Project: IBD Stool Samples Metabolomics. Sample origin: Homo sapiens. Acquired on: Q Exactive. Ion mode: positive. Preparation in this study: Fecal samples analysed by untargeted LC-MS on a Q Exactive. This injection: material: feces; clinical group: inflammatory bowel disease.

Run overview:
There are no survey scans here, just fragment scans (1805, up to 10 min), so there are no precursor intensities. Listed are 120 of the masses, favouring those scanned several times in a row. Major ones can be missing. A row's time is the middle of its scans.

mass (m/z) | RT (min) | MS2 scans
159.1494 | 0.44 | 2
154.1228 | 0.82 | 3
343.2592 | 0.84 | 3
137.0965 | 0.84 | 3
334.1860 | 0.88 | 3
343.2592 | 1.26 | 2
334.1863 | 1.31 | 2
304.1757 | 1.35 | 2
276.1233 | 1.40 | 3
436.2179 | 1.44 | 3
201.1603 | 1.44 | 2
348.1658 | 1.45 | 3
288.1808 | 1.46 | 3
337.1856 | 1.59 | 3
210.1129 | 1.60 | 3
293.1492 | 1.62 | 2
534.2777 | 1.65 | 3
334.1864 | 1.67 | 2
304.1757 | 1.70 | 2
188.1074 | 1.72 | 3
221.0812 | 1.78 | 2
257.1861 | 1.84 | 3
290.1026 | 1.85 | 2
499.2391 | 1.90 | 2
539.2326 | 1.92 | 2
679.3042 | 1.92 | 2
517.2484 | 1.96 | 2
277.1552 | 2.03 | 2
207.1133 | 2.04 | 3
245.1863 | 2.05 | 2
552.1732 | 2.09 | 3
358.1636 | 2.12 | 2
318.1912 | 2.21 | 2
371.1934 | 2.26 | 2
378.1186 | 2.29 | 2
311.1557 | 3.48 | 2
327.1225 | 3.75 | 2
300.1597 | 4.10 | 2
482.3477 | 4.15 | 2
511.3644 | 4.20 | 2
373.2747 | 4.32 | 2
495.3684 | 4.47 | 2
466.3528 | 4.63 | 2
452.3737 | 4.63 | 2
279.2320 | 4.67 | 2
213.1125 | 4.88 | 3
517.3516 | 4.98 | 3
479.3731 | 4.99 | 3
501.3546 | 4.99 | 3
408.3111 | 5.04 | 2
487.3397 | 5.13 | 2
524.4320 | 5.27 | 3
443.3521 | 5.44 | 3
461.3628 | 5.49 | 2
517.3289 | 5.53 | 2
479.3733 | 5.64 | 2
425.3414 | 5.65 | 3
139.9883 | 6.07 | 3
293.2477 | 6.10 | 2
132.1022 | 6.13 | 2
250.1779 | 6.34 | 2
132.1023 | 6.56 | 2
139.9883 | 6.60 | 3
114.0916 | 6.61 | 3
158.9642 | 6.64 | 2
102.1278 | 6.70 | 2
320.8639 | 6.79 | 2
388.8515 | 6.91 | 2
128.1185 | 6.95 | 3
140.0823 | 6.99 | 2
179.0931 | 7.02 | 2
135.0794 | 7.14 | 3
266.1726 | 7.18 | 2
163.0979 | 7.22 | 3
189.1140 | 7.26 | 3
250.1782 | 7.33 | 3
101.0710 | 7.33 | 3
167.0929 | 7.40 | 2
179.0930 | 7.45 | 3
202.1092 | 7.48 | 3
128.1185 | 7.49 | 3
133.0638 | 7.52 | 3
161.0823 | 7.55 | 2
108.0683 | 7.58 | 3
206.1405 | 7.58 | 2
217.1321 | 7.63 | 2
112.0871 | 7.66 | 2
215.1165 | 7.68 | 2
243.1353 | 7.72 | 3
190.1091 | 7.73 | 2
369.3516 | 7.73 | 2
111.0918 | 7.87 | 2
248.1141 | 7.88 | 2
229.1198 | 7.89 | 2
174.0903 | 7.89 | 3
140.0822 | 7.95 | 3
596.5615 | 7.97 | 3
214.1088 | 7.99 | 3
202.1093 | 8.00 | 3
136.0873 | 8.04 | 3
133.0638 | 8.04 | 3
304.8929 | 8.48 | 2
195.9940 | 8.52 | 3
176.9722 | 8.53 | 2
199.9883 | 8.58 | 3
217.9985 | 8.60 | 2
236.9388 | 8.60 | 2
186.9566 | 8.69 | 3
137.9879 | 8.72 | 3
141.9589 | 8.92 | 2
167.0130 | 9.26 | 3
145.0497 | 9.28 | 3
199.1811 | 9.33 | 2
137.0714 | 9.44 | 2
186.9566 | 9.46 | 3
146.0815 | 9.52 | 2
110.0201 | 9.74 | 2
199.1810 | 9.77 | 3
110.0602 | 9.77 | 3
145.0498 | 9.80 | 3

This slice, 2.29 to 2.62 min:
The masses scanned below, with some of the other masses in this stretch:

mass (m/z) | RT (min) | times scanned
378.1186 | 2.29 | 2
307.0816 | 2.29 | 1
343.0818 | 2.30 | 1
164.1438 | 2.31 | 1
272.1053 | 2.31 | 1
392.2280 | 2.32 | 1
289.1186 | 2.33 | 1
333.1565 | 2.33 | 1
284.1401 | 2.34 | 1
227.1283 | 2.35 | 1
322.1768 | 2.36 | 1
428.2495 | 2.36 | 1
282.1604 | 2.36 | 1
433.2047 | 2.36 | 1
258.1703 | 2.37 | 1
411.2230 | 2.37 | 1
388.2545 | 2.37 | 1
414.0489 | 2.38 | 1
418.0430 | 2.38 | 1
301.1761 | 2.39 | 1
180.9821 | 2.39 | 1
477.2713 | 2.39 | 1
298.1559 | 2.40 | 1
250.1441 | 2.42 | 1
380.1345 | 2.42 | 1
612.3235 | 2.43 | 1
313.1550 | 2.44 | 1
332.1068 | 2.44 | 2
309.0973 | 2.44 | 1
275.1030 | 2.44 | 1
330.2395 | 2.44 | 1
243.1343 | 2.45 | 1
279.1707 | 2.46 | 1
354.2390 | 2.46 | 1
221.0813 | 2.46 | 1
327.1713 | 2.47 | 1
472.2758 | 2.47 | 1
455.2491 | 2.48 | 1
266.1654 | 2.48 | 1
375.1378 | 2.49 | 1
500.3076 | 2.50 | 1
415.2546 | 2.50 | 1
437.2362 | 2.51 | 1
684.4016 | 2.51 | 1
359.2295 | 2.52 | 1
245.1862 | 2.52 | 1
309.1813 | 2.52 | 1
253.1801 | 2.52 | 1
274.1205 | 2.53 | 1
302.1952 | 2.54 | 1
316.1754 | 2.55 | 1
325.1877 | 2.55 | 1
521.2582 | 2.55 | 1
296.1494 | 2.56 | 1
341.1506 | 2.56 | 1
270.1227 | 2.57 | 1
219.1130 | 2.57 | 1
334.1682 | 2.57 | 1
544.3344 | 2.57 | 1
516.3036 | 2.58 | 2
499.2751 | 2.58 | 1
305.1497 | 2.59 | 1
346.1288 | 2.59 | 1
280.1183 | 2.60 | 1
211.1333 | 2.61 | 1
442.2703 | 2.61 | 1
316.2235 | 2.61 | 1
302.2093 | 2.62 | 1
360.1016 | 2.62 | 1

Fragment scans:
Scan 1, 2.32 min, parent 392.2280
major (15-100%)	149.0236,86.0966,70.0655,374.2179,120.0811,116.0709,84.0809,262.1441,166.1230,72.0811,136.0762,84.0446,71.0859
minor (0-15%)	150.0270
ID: Ion formula probably C18H34NO8+.
Fragment ions:
  374.2179 = C18H32NO7+ (loss of H2O)
  262.1441 = C15H20NO3+
  166.1230 = C10H16NO+
  149.0236 = C8H5O3+
  136.0762 = C8H10NO+
  120.0811 = C8H10N+
  116.0709 = C5H10NO2+
  86.0966 = C5H12N+
  84.0809 = C5H10N+
  84.0446 = C4H6NO+
  72.0811 = C4H10N+
  71.0859 = C5H11+
  70.0655 = C4H8N+

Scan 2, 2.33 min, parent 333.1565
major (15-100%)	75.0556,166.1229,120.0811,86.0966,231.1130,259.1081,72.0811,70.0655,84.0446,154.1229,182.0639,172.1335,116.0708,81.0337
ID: By mass alone: 172.1335 C9H18NO2+, 166.1229 C10H16NO+, 154.1229 C9H16NO+, 120.0811 C8H10N+, 116.0708 C5H10NO2+, 86.0966 C5H12N+, 84.0446 C4H6NO+, 81.0337 C5H5O+, 75.0556 C2H7N2O+, 72.0811 C4H10N+, 70.0655 C4H8N+. Possible markers: 120.0811 (phenylalanine immonium), 86.0966 (leucine or isoleucine immonium), 84.0446 (glutamate or glutamine fragment). Candidate ion formulas, none certain: C16H21N4O4+ 0.23.

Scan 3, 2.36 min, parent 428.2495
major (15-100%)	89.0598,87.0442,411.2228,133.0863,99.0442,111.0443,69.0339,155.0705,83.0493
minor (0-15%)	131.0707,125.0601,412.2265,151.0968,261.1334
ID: Likely formula C18H34O10 ([M+NH4]+, ion C18H38NO10+).
Fragment ions:
  411.2228 = C18H35O10+ (loss of NH3)
  155.0705 = C8H11O3+
  151.0968 = C6H15O4+
  133.0863 = C6H13O3+
  131.0707 = C6H11O3+
  125.0601 = C7H9O2+
  111.0443 = C6H7O2+
  99.0442 = C5H7O2+
  89.0598 = C4H9O2+
  87.0442 = C4H7O2+
  83.0493 = C5H7O+
  69.0339 = C4H5O+

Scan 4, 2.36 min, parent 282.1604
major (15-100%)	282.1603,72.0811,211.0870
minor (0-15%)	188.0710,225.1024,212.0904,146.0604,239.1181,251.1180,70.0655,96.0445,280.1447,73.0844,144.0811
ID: 8-Hydroxy Mirtazapine, C17H19N3O, [M+H]+, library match (level 2). SMILES CN1CCN2c3ncc(O)cc3Cc3ccccc3C2C1.
Fragment ions:
  282.1603 = C17H20N3O+ (precursor)
  251.1180 = C16H15N2O+ (loss of CH5N)
  239.1181 = C15H15N2O+ (loss of C2H5N)
  225.1024 = C14H13N2O+ (loss of C3H7N)
  211.0870 = C13H11N2O+ (loss of C4H9N)
  144.0811 = C10H10N+
  72.0811 = C4H10N+
  70.0655 = C4H8N+

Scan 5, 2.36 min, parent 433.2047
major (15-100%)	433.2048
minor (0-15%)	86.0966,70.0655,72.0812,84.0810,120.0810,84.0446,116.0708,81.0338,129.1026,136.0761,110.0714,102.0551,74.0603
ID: Elutes with scan 3, and together they fit one molecule, C18H34O10, as [M+NH4]+ there and [M+Na]+ here. Without that clue: By mass alone: 136.0761 C8H10NO+, 129.1026 C6H13N2O+, 120.0810 C8H10N+, 116.0708 C5H10NO2+, 110.0714 C5H8N3+, 102.0551 C4H8NO2+, 86.0966 C5H12N+, 84.0810 C5H10N+, 84.0446 C4H6NO+, 81.0338 C5H5O+, 74.0603 C3H8NO+, 72.0812 C4H10N+, 70.0655 C4H8N+. Possible markers: 136.0761 (tyrosine immonium), 120.0810 (phenylalanine immonium), 110.0714 (histidine immonium). Candidate ion formulas, none certain: C16H29N6O8+ 0.46.

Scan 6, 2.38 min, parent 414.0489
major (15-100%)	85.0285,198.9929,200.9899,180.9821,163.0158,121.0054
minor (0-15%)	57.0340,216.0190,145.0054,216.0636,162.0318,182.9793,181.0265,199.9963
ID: Tentative: Sucralose (C12H19Cl3O8, [M+NH4]+), OCC1OC(OC2(CCl)OC(CCl)C(O)C2O)C(O)C(O)C1Cl, or a close isomer.
Fragment ions:
  198.9929 = C6H9Cl2O3+
  180.9821 = C6H7Cl2O2+
  163.0158 = C6H8ClO3+
  162.0318 = C6H9ClNO2+
  145.0054 = C6H6ClO2+
  121.0054 = C4H6ClO2+
  85.0285 = C4H5O2+

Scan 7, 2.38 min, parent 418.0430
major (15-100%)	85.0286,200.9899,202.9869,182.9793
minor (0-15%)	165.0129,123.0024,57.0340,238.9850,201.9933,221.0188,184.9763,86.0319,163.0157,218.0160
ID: By mass alone: 85.0286 C4H5O2+, 57.0340 C3H5O+.

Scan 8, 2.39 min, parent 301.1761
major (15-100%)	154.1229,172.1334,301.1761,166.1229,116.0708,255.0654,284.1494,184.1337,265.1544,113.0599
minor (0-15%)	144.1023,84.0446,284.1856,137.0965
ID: Likely formula C14H24N2O5 ([M+H]+, ion C14H25N2O5+). Likely class: Carboxylic acids and derivatives.
Fragment ions:
  301.1761 = C14H25N2O5+ (precursor)
  284.1494 = C14H22NO5+ (loss of NH3)
  265.1544 = C14H21N2O3+ (loss of 2 H2O)
  184.1337 = C10H18NO2+
  172.1334 = C9H18NO2+
  166.1229 = C10H16NO+
  154.1229 = C9H16NO+
  144.1023 = C7H14NO2+
  137.0965 = C9H13O+
  116.0708 = C5H10NO2+
  113.0599 = C6H9O2+
  84.0446 = C4H6NO+
Ranked candidates for C14H24N2O5 [M+H]+:
  NC(CCC(=O)NCC1(CC(=O)O)CCCCC1)C(=O)O (in silico): 0.12
  something else: 0.88

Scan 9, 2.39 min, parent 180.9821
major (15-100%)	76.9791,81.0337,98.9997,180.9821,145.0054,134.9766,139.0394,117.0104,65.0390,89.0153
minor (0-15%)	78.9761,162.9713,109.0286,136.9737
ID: Likely formula C6H6Cl2O2 ([M+H]+, ion C6H7Cl2O2+).
Fragment ions:
  180.9821 = C6H7Cl2O2+ (precursor)
  162.9713 = C6H5Cl2O+ (loss of H2O)
  145.0054 = C6H6ClO2+ (loss of HCl)
  134.9766 = C5H5Cl2+ (loss of CH2O2)
  117.0104 = C5H6ClO+ (loss of CHClO)
  98.9997 = C5H4Cl+ (loss of CH3ClO2)
  89.0153 = C4H6Cl+ (loss of C2HClO2)
  81.0337 = C5H5O+ (loss of CH2Cl2O)
  76.9791 = C2H2ClO+
  65.0390 = C5H5+
Ranked candidates for C6H6Cl2O2 [M+H]+:
  1,6-dichlorohex-3-ene-2,5-dione, O=C(C=CC(=O)CCl)CCl: 0.17
  something else: 0.83

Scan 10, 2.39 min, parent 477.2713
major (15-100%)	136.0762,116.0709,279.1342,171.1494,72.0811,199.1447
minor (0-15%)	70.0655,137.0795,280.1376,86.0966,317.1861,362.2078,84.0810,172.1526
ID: Likely formula C24H36N4O6 ([M+H]+, ion C24H37N4O6+).
Fragment ions:
  362.2078 = C19H28N3O4+
  317.1861 = C18H25N2O3+
  279.1342 = C14H19N2O4+
  199.1447 = C10H19N2O2+
  171.1494 = C9H19N2O+
  136.0762 = C8H10NO+
  116.0709 = C5H10NO2+
  86.0966 = C5H12N+
  84.0810 = C5H10N+
  72.0811 = C4H10N+
  70.0655 = C4H8N+
Ranked candidates for C24H36N4O6 [M+H]+:
  CC(C)C(N)C(=O)NC(C(=O)NC(Cc1ccc(O)cc1)C(=O)N1CCCC1C(=O)O)C(C)C (in silico): 0.19
  something else: 0.81

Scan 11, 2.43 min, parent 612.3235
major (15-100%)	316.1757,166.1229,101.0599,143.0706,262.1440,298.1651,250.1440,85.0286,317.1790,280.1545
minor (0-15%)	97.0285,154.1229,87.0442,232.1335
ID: The ion is C27H50NO14+.
Fragment ions:
  316.1757 = C15H26NO6+
  298.1651 = C15H24NO5+
  280.1545 = C15H22NO4+
  262.1440 = C15H20NO3+
  250.1440 = C14H20NO3+
  232.1335 = C14H18NO2+
  166.1229 = C10H16NO+
  154.1229 = C9H16NO+
  143.0706 = C7H11O3+
  101.0599 = C5H9O2+
  97.0285 = C5H5O2+
  87.0442 = C4H7O2+
  85.0286 = C4H5O2+

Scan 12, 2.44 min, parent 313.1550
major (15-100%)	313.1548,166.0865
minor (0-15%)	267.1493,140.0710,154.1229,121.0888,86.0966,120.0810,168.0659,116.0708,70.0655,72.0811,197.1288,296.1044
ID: Likely formula C18H20N2O3 ([M+H]+, ion C18H21N2O3+). Likely class: Carboxylic acids and derivatives.
Fragment ions:
  313.1548 = C18H21N2O3+ (precursor)
  267.1493 = C17H19N2O+ (loss of CH2O2)
  197.1288 = C10H17N2O2+
  168.0659 = C8H10NO3+
  166.0865 = C9H12NO2+
  154.1229 = C9H16NO+
  140.0710 = C7H10NO2+
  121.0888 = C8H11N+•
  120.0810 = C8H10N+
  116.0708 = C5H10NO2+
  86.0966 = C5H12N+
  72.0811 = C4H10N+
  70.0655 = C4H8N+
Ranked candidates for C18H20N2O3 [M+H]+:
  Phe-Phe, NC(Cc1ccccc1)C(=O)NC(Cc1ccccc1)C(=O)O: 0.15
  something else: 0.85

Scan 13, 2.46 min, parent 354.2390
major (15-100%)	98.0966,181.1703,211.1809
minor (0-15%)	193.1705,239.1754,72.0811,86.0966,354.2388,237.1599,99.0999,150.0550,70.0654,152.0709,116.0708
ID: Likely formula C18H31N3O4 ([M+H]+, ion C18H32N3O4+).
Fragment ions:
  354.2388 = C18H32N3O4+ (precursor)
  239.1754 = C13H23N2O2+
  237.1599 = C13H21N2O2+
  211.1809 = C12H23N2O+
  193.1705 = C12H21N2+
  181.1703 = C11H21N2+
  152.0709 = C8H10NO2+
  150.0550 = C8H8NO2+
  116.0708 = C5H10NO2+
  98.0966 = C6H12N+
  86.0966 = C5H12N+
  72.0811 = C4H10N+
  70.0654 = C4H8N+

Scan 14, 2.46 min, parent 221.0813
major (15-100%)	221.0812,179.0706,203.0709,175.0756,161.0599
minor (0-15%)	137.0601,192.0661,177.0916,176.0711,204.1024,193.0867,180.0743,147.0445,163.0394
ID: The ion is C12H13O4+.
Fragment ions:
  221.0812 = C12H13O4+ (precursor)
  203.0709 = C12H11O3+ (loss of H2O)
  193.0867 = C11H13O3+ (loss of CO)
  179.0706 = C10H11O3+ (loss of C2H2O)
  177.0916 = C11H13O2+ (loss of CO2)
  175.0756 = C11H11O2+ (loss of CH2O2)
  163.0394 = C9H7O3+ (loss of C3H6O)
  161.0599 = C10H9O2+ (loss of C2H4O2)
  147.0445 = C9H7O2+ (loss of C3H6O2)
  137.0601 = C8H9O2+ (loss of C4H4O2)

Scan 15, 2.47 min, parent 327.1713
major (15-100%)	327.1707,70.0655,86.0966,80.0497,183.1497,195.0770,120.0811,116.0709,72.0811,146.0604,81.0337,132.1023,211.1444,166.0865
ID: By mass alone: 132.1023 C6H14NO2+, 120.0811 C8H10N+, 116.0709 C5H10NO2+, 86.0966 C5H12N+, 81.0337 C5H5O+, 80.0497 C5H6N+, 72.0811 C4H10N+, 70.0655 C4H8N+. Possible markers: 120.0811 (phenylalanine immonium), 86.0966 (leucine or isoleucine immonium), 70.0655 (proline immonium). Candidate ion formulas, none certain: C19H23N2O3+ 0.29.

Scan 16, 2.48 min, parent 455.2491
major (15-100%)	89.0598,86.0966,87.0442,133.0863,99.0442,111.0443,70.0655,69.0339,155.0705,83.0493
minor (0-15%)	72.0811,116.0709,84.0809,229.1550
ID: By mass alone: 155.0705 C8H11O3+, 133.0863 C6H13O3+, 116.0709 C5H10NO2+, 111.0443 C6H7O2+, 99.0442 C5H7O2+, 89.0598 C4H9O2+, 87.0442 C4H7O2+, 86.0966 C5H12N+, 84.0809 C5H10N+, 83.0493 C5H7O+, 72.0811 C4H10N+, 70.0655 C4H8N+, 69.0339 C4H5O+. Possible markers: 133.0863 (polyethylene glycol unit), 89.0598 (polyethylene glycol unit), 86.0966 (leucine or isoleucine immonium).

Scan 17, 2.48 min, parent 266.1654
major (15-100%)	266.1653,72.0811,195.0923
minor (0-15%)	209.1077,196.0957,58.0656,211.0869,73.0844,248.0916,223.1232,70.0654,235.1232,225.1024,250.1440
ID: Mirtazapine, C17H19N3, [M+H]+, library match (level 2). SMILES CN1CCN2c3ncccc3Cc3ccccc3C2C1.
Fragment ions:
  266.1653 = C17H20N3+ (precursor)
  235.1232 = C16H15N2+ (loss of CH5N)
  223.1232 = C15H15N2+ (loss of C2H5N)
  209.1077 = C14H13N2+ (loss of C3H7N)
  195.0923 = C13H11N2+ (loss of C4H9N)
  72.0811 = C4H10N+
  70.0654 = C4H8N+
  58.0656 = C3H8N+

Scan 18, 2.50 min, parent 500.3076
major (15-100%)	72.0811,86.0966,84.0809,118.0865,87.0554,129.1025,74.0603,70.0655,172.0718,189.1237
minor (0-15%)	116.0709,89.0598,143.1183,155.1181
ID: By mass alone: 172.0718 C6H10N3O3+, 155.1181 C8H15N2O+, 143.1183 C7H15N2O+, 129.1025 C6H13N2O+, 118.0865 C5H12NO2+, 116.0709 C5H10NO2+, 89.0598 C4H9O2+, 87.0554 C3H7N2O+, 86.0966 C5H12N+, 84.0809 C5H10N+, 74.0603 C3H8NO+, 72.0811 C4H10N+, 70.0655 C4H8N+. Possible markers: 86.0966 (leucine or isoleucine immonium), 84.0809 (lysine or pipecolate immonium), 70.0655 (proline immonium).

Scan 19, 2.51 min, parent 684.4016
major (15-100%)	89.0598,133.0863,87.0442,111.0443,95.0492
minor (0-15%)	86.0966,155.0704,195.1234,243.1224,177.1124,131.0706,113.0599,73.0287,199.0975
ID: By mass alone: 155.0704 C8H11O3+, 133.0863 C6H13O3+, 131.0706 C6H11O3+, 113.0599 C6H9O2+, 111.0443 C6H7O2+, 95.0492 C6H7O+, 89.0598 C4H9O2+, 87.0442 C4H7O2+, 86.0966 C5H12N+, 73.0287 C3H5O2+. Possible markers: 133.0863 (polyethylene glycol unit), 89.0598 (polyethylene glycol unit).

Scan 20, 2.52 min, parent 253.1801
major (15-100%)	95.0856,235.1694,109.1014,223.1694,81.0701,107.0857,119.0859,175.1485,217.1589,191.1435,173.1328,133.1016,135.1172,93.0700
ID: Likely formula C15H24O3 ([M+H]+, ion C15H25O3+).
Fragment ions:
  235.1694 = C15H23O2+ (loss of H2O)
  223.1694 = C14H23O2+ (loss of CH2O)
  217.1589 = C15H21O+ (loss of 2 H2O)
  191.1435 = C13H19O+ (loss of C2H6O2)
  175.1485 = C13H19+ (loss of C2H6O3)
  173.1328 = C13H17+
  135.1172 = C10H15+
  133.1016 = C10H13+
  119.0859 = C9H11+
  109.1014 = C8H13+
  107.0857 = C8H11+
  95.0856 = C7H11+
  93.0700 = C7H9+
  81.0701 = C6H9+

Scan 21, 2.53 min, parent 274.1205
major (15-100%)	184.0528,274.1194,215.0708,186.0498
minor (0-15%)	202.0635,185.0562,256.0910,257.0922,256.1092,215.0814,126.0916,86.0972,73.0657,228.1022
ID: Likely formula C13H20ClNO3 ([M+H]+, ion C13H21ClNO3+). Likely class: Benzene and substituted derivatives.
Fragment ions:
  274.1194 = C13H21ClNO3+ (precursor)
  215.0708 = C10H14ClNO2+•
  202.0635 = C9H13ClNO2+ (loss of C4H8O)
  184.0528 = C9H11ClNO+ (loss of C4H10O2)

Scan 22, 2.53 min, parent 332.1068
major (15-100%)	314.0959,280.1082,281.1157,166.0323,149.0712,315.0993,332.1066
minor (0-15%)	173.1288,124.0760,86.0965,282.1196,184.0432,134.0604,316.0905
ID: Likely formula C16H17N3O3S ([M+H]+, ion C16H18N3O3S+).
Fragment ions:
  332.1066 = C16H18N3O3S+ (precursor)
  314.0959 = C16H16N3O2S+ (loss of H2O)
  281.1157 = C16H15N3O2+•
  280.1082 = C16H14N3O2+
  184.0432 = C8H10NO2S+
  166.0323 = C8H8NOS+
  149.0712 = C8H9N2O+
  124.0760 = C7H10NO+
  86.0965 = C5H12N+
Ranked candidates for C16H17N3O3S [M+H]+:
  COc1ccc2nc(SCc3[nH]cc(C)c(=O)c3CO)[nH]c2c1 (in silico): 0.15
  COc1ccc2nc(S(=O)Cc3[nH]cc(C)c(=O)c3C)[nH]c2c1: 0.11
  something else: 0.74

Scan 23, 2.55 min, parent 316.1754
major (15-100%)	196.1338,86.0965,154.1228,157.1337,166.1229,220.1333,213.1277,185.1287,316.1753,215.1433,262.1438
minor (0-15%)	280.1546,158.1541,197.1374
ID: Likely formula C15H25NO6 ([M+H]+, ion C15H26NO6+). A better scan would help confirm this.
Fragment ions:
  316.1753 = C15H26NO6+ (precursor)
  280.1546 = C15H22NO4+ (loss of 2 H2O)
  262.1438 = C15H20NO3+ (loss of 3 H2O)
  220.1333 = C13H18NO2+
  196.1338 = C11H18NO2+
  166.1229 = C10H16NO+
  158.1541 = C9H20NO+
  154.1228 = C9H16NO+
  86.0965 = C5H12N+

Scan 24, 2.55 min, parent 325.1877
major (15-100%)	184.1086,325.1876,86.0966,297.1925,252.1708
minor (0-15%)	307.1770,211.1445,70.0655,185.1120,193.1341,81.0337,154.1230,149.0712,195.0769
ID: Likely formula C15H24N4O4 ([M+H]+, ion C15H25N4O4+). Likely class: Carboxylic acids and derivatives.
Fragment ions:
  325.1876 = C15H25N4O4+ (precursor)
  307.1770 = C15H23N4O3+ (loss of H2O)
  297.1925 = C14H25N4O3+ (loss of CO)
  252.1708 = C13H22N3O2+ (loss of C2H3NO2)
  211.1445 = C11H19N2O2+
  195.0769 = C9H11N2O3+
  193.1341 = C11H17N2O+
  184.1086 = C8H14N3O2+
  154.1230 = C9H16NO+
  149.0712 = C8H9N2O+
  86.0966 = C5H12N+
  81.0337 = C5H5O+
  70.0655 = C4H8N+

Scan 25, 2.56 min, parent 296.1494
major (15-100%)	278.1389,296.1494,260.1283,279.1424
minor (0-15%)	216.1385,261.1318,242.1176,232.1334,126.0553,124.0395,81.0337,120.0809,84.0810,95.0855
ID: Likely formula C15H21NO5 ([M+H]+, ion C15H22NO5+).
Fragment ions:
  296.1494 = C15H22NO5+ (precursor)
  278.1389 = C15H20NO4+ (loss of H2O)
  260.1283 = C15H18NO3+ (loss of 2 H2O)
  242.1176 = C15H16NO2+ (loss of 3 H2O)
  232.1334 = C14H18NO2+ (loss of CH2O2 + H2O)
  216.1385 = C14H18NO+ (loss of CH4O4)
  126.0553 = C6H8NO2+

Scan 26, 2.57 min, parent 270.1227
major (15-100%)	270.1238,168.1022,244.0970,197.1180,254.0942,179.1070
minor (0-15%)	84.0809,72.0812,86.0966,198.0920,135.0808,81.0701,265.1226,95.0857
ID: By mass alone: 135.0808 C9H11O+, 95.0857 C7H11+, 86.0966 C5H12N+, 84.0809 C5H10N+, 81.0701 C6H9+, 72.0812 C4H10N+. Possible markers: 86.0966 (leucine or isoleucine immonium), 84.0809 (lysine or pipecolate immonium).

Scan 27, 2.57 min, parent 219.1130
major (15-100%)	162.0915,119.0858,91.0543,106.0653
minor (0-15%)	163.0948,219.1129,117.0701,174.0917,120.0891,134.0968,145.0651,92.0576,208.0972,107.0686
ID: The ion is C12H15N2O2+.
Fragment ions:
  219.1129 = C12H15N2O2+ (precursor)
  174.0917 = C11H12NO+ (loss of CH3NO)
  162.0915 = C10H12NO+ (loss of C2H3NO)
  119.0858 = C9H11+
  117.0701 = C9H9+
  106.0653 = C7H8N+
  91.0543 = C7H7+
Ranked candidates for C12H14N2O2 [M+H]+:
  Primidone, CCC1(c2ccccc2)C(O)=NCN=C1O: 0.26
  something else: 0.74

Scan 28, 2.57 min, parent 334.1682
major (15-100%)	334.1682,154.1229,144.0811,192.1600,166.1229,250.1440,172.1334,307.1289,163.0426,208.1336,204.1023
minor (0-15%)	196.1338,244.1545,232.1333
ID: Candidate ion formulas, none certain: C15H28NO5S+ 0.72. Top candidate: [M+H]+ of C15H27NO5S. Assuming C15H28NO5S+: assigned product ions: 250.1440 C14H20NO3+, 244.1545 C12H22NO4+, 232.1333 C14H18NO2+, 208.1336 C12H18NO2+, 204.1023 C12H14NO2+, 196.1338 C11H18NO2+, 192.1600 C9H22NO3+, 172.1334 C9H18NO2+, 166.1229 C10H16NO+, 163.0426 C6H11O3S+, 154.1229 C9H16NO+, 144.0811 C10H10N+.

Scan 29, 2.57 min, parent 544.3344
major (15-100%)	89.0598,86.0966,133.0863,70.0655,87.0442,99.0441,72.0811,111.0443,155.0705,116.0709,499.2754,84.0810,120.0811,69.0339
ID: Ion formula probably C24H50NO12+. This ion alone may not settle the call.
Fragment ions:
  499.2754 = C22H43O12+ (loss of C2H7N)
  155.0705 = C8H11O3+
  133.0863 = C6H13O3+
  120.0811 = C8H10N+
  116.0709 = C5H10NO2+
  111.0443 = C6H7O2+
  99.0441 = C5H7O2+
  89.0598 = C4H9O2+
  87.0442 = C4H7O2+
  86.0966 = C5H12N+
  84.0810 = C5H10N+
  72.0811 = C4H10N+
  70.0655 = C4H8N+
  69.0339 = C4H5O+

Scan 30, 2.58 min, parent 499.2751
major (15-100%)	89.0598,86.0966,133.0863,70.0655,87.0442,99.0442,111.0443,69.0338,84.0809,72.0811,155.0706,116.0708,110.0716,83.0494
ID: By mass alone: 155.0706 C8H11O3+, 133.0863 C6H13O3+, 116.0708 C5H10NO2+, 111.0443 C6H7O2+, 110.0716 C5H8N3+, 99.0442 C5H7O2+, 89.0598 C4H9O2+, 87.0442 C4H7O2+, 86.0966 C5H12N+, 84.0809 C5H10N+, 83.0494 C5H7O+, 72.0811 C4H10N+, 70.0655 C4H8N+, 69.0338 C4H5O+. Possible markers: 133.0863 (polyethylene glycol unit), 110.0716 (histidine immonium), 89.0598 (polyethylene glycol unit).

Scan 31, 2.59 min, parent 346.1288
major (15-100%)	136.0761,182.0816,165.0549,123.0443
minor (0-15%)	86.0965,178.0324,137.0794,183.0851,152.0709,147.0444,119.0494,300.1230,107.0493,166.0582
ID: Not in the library, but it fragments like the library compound (O=C(CCc1ccccc1)NC(Cc1ccc(O)cc1)C(=O)O) offset by +31.9898 = +O2. Formula C18H19NO6, [M+H]+. Treat the relationship as a lead only.
Fragment ions:
  300.1230 = C17H18NO4+ (loss of CH2O2)
  182.0816 = C9H12NO3+
  165.0549 = C9H9O3+
  147.0444 = C9H7O2+
  136.0761 = C8H10NO+
  123.0443 = C7H7O2+
  119.0494 = C8H7O+

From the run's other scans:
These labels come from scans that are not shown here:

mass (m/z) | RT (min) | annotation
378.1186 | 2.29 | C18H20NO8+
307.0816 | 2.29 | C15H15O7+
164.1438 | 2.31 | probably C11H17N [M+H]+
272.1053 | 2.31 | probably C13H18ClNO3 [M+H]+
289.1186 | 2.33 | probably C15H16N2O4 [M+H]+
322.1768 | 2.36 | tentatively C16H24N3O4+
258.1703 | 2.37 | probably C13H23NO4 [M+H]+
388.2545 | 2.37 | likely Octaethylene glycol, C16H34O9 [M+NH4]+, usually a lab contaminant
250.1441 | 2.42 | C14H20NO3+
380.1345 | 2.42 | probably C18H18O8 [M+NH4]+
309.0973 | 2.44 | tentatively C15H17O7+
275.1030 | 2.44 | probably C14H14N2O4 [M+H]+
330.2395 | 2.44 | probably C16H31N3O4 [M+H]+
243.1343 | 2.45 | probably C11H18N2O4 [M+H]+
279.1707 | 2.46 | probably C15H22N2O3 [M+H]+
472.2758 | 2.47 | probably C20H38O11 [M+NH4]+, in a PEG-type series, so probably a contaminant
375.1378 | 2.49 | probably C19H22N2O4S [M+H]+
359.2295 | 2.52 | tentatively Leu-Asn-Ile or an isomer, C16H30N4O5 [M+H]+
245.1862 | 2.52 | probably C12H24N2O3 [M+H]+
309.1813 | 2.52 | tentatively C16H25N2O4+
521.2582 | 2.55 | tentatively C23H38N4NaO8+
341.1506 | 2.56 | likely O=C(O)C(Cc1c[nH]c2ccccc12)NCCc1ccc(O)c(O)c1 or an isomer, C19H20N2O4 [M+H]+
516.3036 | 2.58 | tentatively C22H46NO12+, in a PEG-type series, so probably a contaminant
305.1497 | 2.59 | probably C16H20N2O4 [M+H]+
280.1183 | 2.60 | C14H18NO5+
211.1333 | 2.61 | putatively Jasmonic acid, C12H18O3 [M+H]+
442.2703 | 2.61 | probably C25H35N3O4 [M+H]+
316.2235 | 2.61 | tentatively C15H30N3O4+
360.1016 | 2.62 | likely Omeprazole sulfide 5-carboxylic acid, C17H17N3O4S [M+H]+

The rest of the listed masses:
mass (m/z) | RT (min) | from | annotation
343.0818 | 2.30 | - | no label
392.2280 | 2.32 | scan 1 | tentatively C18H34NO8+
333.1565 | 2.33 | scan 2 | no label
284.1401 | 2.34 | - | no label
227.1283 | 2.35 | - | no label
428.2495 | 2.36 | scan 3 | probably C18H34O10 [M+NH4]+, in a PEG-type series, so probably a contaminant
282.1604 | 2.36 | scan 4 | putatively 8-Hydroxy Mirtazapine, C17H19N3O [M+H]+
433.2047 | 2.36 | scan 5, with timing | probably [M+Na]+ of the molecule that gives 428.2495 (C18H34O10), in a PEG-type series, so probably a contaminant
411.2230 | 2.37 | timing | probably [M+H]+ of the molecule that gives 428.2495 (C18H34O10), in a PEG-type series, so probably a contaminant
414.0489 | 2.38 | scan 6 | tentatively Sucralose or an isomer, C12H19Cl3O8 [M+NH4]+
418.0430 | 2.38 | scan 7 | no label
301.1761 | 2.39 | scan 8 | probably C14H24N2O5 [M+H]+
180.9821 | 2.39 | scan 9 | probably C6H6Cl2O2 [M+H]+
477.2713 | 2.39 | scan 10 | probably C24H36N4O6 [M+H]+
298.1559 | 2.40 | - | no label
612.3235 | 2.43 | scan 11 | C27H50NO14+
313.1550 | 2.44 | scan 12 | probably C18H20N2O3 [M+H]+
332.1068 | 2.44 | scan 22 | probably C16H17N3O3S [M+H]+
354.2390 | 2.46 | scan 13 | probably C18H31N3O4 [M+H]+
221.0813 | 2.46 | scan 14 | C12H13O4+
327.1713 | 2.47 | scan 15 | no label
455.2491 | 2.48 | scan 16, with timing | probably [M+H]+ of the molecule that gives 472.2758 (C20H38O11), in a PEG-type series, so probably a contaminant
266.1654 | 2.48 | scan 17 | putatively Mirtazapine, C17H19N3 [M+H]+
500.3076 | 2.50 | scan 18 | no label
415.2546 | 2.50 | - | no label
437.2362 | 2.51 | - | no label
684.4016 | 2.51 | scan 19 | no label
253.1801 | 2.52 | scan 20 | probably C15H24O3 [M+H]+
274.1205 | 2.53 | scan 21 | probably C13H20ClNO3 [M+H]+
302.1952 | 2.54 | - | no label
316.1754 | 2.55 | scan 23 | probably C15H25NO6 [M+H]+
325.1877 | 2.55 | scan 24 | probably C15H24N4O4 [M+H]+
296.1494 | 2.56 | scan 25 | probably C15H21NO5 [M+H]+
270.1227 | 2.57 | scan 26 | no label
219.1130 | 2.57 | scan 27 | C12H15N2O2+
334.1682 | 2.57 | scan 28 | no label
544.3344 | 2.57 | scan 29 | tentatively C24H50NO12+
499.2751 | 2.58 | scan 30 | no label
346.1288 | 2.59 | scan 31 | probably C18H19NO6 [M+H]+
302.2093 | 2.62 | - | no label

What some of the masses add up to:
- At 2.36 min, 3 masses probably come from one molecule, C18H34O10, in a PEG-type series, so probably a contaminant: 428.2495 [M+NH4]+, 411.2230 [M+H]+ and 433.2047 [M+Na]+.
- At 2.47 min, 2 masses probably come from one molecule, C20H38O11, in a PEG-type series, so probably a contaminant: 472.2758 [M+NH4]+ and 455.2491 [M+H]+.